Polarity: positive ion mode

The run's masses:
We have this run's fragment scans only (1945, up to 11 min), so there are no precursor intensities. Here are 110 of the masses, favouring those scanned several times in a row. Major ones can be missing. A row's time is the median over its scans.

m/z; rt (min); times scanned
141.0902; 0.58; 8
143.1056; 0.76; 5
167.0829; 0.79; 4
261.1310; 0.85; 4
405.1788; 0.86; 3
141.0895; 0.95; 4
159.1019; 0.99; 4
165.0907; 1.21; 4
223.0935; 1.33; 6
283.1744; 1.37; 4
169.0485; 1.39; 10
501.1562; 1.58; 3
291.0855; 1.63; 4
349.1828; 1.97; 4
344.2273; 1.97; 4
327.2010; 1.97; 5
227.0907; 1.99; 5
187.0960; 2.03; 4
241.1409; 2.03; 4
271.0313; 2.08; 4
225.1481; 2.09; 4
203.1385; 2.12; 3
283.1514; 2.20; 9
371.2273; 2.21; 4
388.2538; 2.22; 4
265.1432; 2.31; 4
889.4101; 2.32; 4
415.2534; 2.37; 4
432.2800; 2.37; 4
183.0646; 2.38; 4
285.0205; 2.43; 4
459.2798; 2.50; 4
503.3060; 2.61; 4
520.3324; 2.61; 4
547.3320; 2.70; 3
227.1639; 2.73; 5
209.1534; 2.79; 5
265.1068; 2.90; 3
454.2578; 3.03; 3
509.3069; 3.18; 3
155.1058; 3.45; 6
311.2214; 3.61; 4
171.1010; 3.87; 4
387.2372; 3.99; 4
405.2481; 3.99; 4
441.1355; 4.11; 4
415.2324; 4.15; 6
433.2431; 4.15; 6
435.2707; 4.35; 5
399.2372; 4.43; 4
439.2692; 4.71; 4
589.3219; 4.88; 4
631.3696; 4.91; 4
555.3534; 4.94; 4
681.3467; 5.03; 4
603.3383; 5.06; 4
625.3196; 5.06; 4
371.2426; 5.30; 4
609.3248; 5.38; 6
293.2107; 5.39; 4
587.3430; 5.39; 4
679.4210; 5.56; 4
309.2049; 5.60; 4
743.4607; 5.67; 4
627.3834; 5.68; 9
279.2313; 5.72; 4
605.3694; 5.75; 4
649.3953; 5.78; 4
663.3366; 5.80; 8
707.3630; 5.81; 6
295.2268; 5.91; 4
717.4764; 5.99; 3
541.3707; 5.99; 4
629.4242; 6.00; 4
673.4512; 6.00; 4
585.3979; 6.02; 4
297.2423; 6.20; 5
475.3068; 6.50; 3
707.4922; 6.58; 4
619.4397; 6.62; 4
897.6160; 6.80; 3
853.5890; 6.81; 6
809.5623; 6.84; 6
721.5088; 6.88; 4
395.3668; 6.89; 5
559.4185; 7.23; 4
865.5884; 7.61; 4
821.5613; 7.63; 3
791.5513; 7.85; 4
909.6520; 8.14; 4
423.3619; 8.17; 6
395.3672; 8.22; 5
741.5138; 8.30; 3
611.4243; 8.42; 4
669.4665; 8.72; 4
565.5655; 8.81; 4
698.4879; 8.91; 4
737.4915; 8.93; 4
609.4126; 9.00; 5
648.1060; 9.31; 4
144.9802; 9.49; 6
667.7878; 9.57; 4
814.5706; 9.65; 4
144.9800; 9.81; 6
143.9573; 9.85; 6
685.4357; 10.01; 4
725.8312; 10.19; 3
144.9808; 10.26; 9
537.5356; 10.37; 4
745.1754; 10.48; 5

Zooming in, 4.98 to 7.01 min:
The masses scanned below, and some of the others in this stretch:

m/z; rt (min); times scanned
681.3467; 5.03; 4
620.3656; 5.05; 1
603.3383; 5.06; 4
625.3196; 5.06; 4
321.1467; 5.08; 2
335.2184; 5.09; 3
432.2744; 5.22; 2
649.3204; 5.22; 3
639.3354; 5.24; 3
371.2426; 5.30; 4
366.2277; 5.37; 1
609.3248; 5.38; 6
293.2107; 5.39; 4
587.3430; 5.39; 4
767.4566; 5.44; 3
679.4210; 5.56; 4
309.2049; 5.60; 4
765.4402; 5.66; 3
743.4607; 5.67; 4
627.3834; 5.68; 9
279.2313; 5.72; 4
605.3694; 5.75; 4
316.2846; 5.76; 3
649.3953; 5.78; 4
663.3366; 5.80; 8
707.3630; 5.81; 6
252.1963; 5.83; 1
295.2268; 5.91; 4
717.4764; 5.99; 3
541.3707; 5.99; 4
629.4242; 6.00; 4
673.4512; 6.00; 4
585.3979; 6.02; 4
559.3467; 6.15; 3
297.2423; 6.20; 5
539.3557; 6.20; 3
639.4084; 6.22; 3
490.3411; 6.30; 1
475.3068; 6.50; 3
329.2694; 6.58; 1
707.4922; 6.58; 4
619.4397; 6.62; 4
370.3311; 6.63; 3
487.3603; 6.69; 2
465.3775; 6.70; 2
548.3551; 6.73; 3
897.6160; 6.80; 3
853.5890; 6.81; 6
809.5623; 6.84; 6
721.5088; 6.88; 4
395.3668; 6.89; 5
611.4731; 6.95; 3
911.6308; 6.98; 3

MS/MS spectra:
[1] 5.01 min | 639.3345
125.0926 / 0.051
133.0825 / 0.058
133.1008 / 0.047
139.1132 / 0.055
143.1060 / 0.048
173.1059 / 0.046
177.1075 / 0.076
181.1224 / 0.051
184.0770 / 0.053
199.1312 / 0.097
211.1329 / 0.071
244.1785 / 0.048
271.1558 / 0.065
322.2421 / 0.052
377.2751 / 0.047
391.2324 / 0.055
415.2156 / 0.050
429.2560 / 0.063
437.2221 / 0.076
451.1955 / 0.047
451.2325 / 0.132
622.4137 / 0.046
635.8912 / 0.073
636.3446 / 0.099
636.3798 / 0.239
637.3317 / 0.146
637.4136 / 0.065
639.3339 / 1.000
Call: Fragments with one fitting formula: 173.1059 C11H13N2+, 143.1060 C8H15O2+, 133.1008 C10H13+.

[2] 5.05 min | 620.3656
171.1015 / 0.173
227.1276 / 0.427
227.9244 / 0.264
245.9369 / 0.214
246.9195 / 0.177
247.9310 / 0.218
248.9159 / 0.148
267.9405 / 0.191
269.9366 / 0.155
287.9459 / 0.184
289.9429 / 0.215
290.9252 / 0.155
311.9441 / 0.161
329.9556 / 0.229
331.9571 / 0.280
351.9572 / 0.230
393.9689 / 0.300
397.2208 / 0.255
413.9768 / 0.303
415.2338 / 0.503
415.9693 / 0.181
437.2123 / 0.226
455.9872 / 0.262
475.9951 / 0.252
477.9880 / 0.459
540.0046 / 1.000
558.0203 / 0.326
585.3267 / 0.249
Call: Ion formula probably C30H54NO12+. This scan alone may not settle the call. Much of the strong signal is not assigned to this ion.

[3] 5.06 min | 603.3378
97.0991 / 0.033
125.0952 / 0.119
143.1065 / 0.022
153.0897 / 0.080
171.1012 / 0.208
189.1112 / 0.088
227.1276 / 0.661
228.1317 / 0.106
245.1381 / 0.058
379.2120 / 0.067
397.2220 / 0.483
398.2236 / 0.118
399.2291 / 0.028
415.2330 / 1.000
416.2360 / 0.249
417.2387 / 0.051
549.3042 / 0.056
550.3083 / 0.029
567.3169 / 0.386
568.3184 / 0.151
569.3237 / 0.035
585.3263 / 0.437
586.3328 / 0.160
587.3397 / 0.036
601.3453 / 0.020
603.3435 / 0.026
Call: The ion is C30H51O12+.
Peak assignments:
586.3328: C30H50O11+•
585.3263: C30H49O11+ (loss of H2O)
549.3042: C30H45O9+ (loss of 3 H2O)
397.2220: C21H33O7+
245.1381: C12H21O5+
227.1276: C12H19O4+
189.1112: C9H17O4+
171.1012: C9H15O3+
153.0897: C9H13O2+
125.0952: C8H13O+

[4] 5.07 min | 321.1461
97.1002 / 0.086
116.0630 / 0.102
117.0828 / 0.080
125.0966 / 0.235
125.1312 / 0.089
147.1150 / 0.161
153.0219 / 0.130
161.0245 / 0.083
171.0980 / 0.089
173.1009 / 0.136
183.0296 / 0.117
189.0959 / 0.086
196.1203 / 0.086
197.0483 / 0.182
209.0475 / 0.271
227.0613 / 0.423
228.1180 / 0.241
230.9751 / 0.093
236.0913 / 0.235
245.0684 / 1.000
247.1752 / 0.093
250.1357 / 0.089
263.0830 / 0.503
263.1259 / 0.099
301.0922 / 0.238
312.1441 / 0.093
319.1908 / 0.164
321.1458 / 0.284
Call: Fragments with one fitting formula: 125.1312 C9H17+, 97.1002 C7H13+.

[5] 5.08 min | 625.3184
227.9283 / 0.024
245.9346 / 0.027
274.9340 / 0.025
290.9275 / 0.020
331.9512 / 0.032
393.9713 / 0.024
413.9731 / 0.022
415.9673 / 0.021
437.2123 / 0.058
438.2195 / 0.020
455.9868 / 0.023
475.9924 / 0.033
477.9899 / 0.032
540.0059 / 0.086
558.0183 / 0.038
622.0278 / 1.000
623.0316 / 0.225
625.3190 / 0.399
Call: Ion formula probably C30H50NaO12+. This ion alone may not settle the call. Much of the strong signal is not assigned to this ion.

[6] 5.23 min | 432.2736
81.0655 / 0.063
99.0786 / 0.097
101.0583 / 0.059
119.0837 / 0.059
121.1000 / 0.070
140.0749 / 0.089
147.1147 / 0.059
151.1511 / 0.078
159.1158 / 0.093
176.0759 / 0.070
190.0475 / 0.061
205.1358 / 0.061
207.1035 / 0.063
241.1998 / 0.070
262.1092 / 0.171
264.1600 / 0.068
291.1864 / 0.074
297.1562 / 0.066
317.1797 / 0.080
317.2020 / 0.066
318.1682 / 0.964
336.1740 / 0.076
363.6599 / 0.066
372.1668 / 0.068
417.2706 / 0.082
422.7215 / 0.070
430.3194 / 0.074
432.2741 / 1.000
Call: Ion formula probably C25H38NO5+.
Peak assignments:
432.2741: C25H38NO5+ precursor
318.1682: C18H24NO4+ (loss of C7H14O)
159.1158: C12H15+
121.1000: C9H13+
101.0583: C5H9O2+

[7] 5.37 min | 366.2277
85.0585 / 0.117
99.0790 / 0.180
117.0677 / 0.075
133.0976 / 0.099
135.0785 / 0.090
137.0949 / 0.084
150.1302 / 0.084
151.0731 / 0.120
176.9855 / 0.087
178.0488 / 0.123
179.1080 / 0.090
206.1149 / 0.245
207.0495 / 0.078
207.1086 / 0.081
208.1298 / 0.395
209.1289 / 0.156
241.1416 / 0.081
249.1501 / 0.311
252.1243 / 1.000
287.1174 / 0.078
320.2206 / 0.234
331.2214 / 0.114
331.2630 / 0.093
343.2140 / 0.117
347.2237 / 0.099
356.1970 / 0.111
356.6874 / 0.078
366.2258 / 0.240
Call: Ion formula probably C20H32NO5+.

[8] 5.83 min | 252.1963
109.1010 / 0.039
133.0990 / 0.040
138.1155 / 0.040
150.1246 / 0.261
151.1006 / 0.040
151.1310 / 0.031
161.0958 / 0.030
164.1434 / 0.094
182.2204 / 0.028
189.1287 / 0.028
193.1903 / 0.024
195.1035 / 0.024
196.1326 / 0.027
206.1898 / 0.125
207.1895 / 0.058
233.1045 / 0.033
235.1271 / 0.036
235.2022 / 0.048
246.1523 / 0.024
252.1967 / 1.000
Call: Losses from the precursor: CH2O2 to 206.1898, C4H8 to 196.1326. Fragments with one fitting formula: 164.1434 C11H18N+, 109.1010 C8H13+.

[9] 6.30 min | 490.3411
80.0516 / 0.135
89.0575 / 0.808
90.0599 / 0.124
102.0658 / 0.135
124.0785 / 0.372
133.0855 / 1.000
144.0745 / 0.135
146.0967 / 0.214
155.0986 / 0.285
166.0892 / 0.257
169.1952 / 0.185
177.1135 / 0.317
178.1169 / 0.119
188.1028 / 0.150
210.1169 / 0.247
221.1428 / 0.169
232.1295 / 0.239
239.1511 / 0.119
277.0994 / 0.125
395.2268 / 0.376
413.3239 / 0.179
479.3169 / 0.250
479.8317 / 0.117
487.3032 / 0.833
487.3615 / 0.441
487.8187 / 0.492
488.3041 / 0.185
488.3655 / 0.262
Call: Fragments with one fitting formula: 133.0855 C6H13O3+, 102.0658 C3H8N3O+. Possible markers: 133.0855 (polyethylene glycol unit).

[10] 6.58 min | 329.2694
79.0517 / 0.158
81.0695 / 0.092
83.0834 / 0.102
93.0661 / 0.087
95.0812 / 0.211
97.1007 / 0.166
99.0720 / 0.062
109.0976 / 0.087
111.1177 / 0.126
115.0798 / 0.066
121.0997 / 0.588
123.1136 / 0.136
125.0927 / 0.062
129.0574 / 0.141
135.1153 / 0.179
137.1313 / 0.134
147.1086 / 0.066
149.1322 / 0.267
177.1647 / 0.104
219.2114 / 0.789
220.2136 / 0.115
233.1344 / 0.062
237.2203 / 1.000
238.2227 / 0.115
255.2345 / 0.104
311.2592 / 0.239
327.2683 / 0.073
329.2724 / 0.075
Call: The ion is C19H37O4+. This scan alone may not settle the call.

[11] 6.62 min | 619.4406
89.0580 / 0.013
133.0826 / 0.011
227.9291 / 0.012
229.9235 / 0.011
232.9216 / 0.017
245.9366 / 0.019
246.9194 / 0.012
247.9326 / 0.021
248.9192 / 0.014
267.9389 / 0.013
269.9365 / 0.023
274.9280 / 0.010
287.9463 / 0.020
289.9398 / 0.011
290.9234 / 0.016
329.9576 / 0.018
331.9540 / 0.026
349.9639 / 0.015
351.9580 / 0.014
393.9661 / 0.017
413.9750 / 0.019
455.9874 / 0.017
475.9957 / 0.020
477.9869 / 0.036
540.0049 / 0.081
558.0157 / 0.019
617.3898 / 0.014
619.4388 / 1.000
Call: The ion is C31H64NaO10+. This ion alone may not settle the call.

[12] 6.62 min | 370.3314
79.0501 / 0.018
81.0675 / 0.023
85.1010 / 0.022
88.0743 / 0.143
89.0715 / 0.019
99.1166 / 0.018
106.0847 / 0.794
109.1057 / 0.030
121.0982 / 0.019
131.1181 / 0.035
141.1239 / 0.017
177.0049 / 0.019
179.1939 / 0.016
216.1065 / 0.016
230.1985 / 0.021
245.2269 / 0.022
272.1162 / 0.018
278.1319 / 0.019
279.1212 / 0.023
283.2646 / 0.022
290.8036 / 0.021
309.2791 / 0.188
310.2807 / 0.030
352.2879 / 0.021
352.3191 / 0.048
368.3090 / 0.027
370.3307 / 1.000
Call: The ion is C22H44NO3+. This scan alone may not settle the call.

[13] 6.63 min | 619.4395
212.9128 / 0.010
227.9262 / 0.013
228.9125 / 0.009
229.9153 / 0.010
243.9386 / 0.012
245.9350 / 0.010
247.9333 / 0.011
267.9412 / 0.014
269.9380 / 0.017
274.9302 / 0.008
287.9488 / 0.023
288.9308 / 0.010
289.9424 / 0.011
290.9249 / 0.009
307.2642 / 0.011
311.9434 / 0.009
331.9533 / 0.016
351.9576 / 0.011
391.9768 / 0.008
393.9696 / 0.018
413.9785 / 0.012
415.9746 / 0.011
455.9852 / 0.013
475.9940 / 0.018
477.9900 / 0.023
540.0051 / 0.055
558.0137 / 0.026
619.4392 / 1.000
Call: The ion is C31H64NaO10+. This ion alone may not settle the call.

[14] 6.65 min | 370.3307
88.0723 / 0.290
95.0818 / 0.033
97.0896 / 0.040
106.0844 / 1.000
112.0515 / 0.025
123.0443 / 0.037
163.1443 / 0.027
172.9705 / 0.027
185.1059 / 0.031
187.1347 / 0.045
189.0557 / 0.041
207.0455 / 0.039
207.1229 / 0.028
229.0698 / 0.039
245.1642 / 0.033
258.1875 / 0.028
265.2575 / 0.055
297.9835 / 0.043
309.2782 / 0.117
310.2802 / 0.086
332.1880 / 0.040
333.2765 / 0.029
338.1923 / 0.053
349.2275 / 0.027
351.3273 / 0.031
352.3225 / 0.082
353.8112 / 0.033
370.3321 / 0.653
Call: The ion is C22H44NO3+. This scan alone may not settle the call. Much of the strong signal is not assigned to this ion.

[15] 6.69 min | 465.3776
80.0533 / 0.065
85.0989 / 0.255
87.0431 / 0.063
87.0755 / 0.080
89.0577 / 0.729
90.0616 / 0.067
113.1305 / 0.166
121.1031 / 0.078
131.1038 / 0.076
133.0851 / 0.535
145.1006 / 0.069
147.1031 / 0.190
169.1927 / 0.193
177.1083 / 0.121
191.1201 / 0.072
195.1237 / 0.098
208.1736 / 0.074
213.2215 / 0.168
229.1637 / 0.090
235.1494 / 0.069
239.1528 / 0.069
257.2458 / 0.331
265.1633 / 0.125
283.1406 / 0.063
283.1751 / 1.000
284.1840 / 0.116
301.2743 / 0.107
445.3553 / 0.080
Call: C25H53O7+; most likely C25H52O7 as [M+H]+. No structure assigned.

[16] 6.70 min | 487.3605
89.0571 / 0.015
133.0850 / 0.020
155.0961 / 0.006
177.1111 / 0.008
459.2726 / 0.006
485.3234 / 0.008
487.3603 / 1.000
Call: Appears at about the same time as scan 15, and together they fit one molecule, C25H52O7, as [M+H]+ there and [M+Na]+ here. That would make the ion C25H52NaO7+.

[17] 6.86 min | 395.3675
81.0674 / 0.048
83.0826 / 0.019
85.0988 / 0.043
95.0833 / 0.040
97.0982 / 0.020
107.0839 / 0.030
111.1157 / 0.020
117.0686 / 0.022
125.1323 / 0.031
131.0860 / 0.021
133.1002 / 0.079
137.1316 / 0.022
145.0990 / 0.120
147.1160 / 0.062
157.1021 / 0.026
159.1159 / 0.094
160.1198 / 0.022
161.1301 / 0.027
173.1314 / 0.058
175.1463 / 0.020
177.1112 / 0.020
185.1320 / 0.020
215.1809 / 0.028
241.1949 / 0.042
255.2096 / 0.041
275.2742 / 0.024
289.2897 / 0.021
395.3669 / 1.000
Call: The ion is C29H47+. This scan alone may not settle the call.

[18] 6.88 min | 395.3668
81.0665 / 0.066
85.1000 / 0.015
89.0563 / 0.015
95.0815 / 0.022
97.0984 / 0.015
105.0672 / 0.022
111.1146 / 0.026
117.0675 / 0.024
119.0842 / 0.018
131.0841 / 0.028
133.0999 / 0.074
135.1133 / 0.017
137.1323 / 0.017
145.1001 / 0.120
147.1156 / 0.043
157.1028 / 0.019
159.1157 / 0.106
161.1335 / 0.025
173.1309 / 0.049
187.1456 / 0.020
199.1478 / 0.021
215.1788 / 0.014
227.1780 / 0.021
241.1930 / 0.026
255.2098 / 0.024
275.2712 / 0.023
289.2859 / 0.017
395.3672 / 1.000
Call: Ion formula probably C29H47+. Likely class: Steroids and steroid derivatives.
Peak assignments:
395.3672: C29H47+ precursor
275.2712: C20H35+ (loss of C9H12)
255.2098: C19H27+ (loss of C10H20)
241.1930: C18H25+ (loss of C11H22)
227.1780: C17H23+ (loss of C12H24)
215.1788: C16H23+ (loss of C13H24)
199.1478: C15H19+ (loss of C14H28)
173.1309: C13H17+
159.1157: C12H15+
147.1156: C11H15+
145.1001: C11H13+
137.1323: C10H17+
133.0999: C10H13+
131.0841: C10H11+
119.0842: C9H11+
85.1000: C6H13+
Ranked candidates:
Ikshusterol, CCC(CCC(C)C1CCC2C3C(O)C=C4CC(O)CCC4(C)C3CCC12C)C(C)C as [M+H-2H2O]+ (19%)
Stigmast-4-ene-3,6-diol, CCC(CCC(C)C1CCC2C3CC(O)C4=CC(O)CCC4(C)C3CCC12C)C(C)C as [M+H-2H2O]+ (4%)
CCC(CCC(C)C1CCC2C3C=CC4=CC=CCC4(C)C3CCC12C)C(C)C as [M+H]+ (4%)
something else (73%)

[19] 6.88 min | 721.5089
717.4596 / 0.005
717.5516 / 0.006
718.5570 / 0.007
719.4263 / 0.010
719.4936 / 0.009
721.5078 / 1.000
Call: Ion formula probably C36H74NaO12+. This ion alone may not settle the call.

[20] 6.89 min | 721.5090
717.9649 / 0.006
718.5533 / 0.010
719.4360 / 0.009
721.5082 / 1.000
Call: Ion formula probably C36H74NaO12+. This ion alone may not settle the call.

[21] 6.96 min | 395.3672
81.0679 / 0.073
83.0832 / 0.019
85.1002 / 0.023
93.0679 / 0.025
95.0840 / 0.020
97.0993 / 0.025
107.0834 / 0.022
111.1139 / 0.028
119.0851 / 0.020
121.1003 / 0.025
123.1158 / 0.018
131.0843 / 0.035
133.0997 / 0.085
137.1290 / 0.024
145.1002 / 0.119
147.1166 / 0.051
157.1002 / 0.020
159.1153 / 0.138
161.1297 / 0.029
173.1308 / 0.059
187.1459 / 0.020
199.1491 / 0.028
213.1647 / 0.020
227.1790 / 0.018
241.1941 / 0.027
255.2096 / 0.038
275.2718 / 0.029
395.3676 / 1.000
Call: The ion is C29H47+. This scan alone may not settle the call.
Peak assignments:
395.3676: C29H47+ precursor
275.2718: C20H35+ (loss of C9H12)
255.2096: C19H27+ (loss of C10H20)
241.1941: C18H25+ (loss of C11H22)
227.1790: C17H23+ (loss of C12H24)
173.1308: C13H17+
159.1153: C12H15+
157.1002: C12H13+
147.1166: C11H15+
145.1002: C11H13+
133.0997: C10H13+
131.0843: C10H11+
123.1158: C9H15+
121.1003: C9H13+
119.0851: C9H11+
85.1002: C6H13+

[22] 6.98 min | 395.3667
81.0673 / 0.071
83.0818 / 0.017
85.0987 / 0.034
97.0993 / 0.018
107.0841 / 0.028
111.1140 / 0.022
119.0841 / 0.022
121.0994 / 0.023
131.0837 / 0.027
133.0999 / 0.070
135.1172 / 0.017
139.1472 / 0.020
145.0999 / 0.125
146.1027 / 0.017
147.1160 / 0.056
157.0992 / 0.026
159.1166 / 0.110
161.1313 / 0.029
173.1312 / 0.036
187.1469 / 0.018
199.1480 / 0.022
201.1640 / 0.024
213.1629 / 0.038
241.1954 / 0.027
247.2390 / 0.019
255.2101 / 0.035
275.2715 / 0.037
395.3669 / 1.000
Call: Ion formula probably C29H47+.
Peak assignments:
395.3669: C29H47+ precursor
275.2715: C20H35+ (loss of C9H12)
255.2101: C19H27+ (loss of C10H20)
213.1629: C16H21+ (loss of C13H26)
199.1480: C15H19+ (loss of C14H28)
187.1469: C14H19+
173.1312: C13H17+
161.1313: C12H17+
159.1166: C12H15+
147.1160: C11H15+
145.0999: C11H13+
139.1472: C10H19+
135.1172: C10H15+
133.0999: C10H13+
119.0841: C9H11+
107.0841: C8H11+
Ranked candidates:
Ikshusterol, CCC(CCC(C)C1CCC2C3C(O)C=C4CC(O)CCC4(C)C3CCC12C)C(C)C as [M+H-2H2O]+ (19%)
Stigmast-4-ene-3,6-diol, CCC(CCC(C)C1CCC2C3CC(O)C4=CC(O)CCC4(C)C3CCC12C)C(C)C as [M+H-2H2O]+ (4%)
CCC(CCC(C)C1CCC2C3C=CC4=CC=CCC4(C)C3CCC12C)C(C)C as [M+H]+ (4%)
something else (73%)

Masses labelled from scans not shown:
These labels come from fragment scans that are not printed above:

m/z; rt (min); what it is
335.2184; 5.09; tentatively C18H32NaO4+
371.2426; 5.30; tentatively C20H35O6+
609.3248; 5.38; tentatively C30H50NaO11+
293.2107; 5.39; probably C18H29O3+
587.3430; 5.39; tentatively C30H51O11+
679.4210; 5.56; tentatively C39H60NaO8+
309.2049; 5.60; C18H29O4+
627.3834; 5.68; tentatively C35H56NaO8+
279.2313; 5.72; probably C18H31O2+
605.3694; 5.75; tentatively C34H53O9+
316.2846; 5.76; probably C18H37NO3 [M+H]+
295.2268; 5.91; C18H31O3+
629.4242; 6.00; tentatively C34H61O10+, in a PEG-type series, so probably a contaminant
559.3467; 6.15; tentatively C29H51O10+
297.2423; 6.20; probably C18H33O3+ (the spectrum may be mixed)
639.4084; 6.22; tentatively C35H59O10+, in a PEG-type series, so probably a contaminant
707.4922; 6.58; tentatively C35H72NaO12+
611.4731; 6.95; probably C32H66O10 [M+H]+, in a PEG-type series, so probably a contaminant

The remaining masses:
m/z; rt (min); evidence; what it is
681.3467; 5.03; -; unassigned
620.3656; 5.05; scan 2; tentatively C30H54NO12+ (the spectrum may be mixed)
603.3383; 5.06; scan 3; C30H51O12+
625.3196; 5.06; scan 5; tentatively C30H50NaO12+ (the spectrum may be mixed)
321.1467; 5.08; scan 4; unassigned
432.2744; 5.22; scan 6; tentatively C25H38NO5+
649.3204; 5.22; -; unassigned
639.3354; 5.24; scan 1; unassigned
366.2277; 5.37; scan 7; tentatively C20H32NO5+
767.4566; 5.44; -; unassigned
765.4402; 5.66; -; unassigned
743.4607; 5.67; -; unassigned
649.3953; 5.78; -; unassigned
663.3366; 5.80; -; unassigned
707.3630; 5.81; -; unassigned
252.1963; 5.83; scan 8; unassigned
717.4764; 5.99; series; likely an ethoxylated polymer, in a series with steps of C2H4O
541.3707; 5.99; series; likely an ethoxylated polymer, in a series with steps of C2H4O
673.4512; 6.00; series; likely an ethoxylated polymer, in a series with steps of C2H4O
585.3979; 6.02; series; likely an ethoxylated polymer, in a series with steps of C2H4O
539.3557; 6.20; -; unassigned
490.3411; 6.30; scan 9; unassigned
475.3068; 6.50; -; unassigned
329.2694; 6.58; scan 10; probably C19H37O4+
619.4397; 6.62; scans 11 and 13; probably C31H64NaO10+
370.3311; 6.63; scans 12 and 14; probably C22H44NO3+
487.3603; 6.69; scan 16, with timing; probably [M+Na]+ of the molecule that gives 465.3775 (C25H52O7), in a PEG-type series, so probably a contaminant
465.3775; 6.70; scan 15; probably C25H52O7 [M+H]+, in a PEG-type series, so probably a contaminant
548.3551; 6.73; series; likely an ethoxylated polymer, in a series with steps of C2H4O
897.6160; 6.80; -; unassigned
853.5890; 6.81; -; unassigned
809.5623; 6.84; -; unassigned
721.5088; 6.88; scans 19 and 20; tentatively C36H74NaO12+
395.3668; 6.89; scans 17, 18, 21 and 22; probably C29H47+
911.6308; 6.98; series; likely an ethoxylated polymer, in a series with steps of C2H4O

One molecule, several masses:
- At 6.70 min, 2 masses probably come from one molecule, C25H52O7, in a PEG-type series, so probably a contaminant: 465.3775 [M+H]+ and 487.3603 [M+Na]+.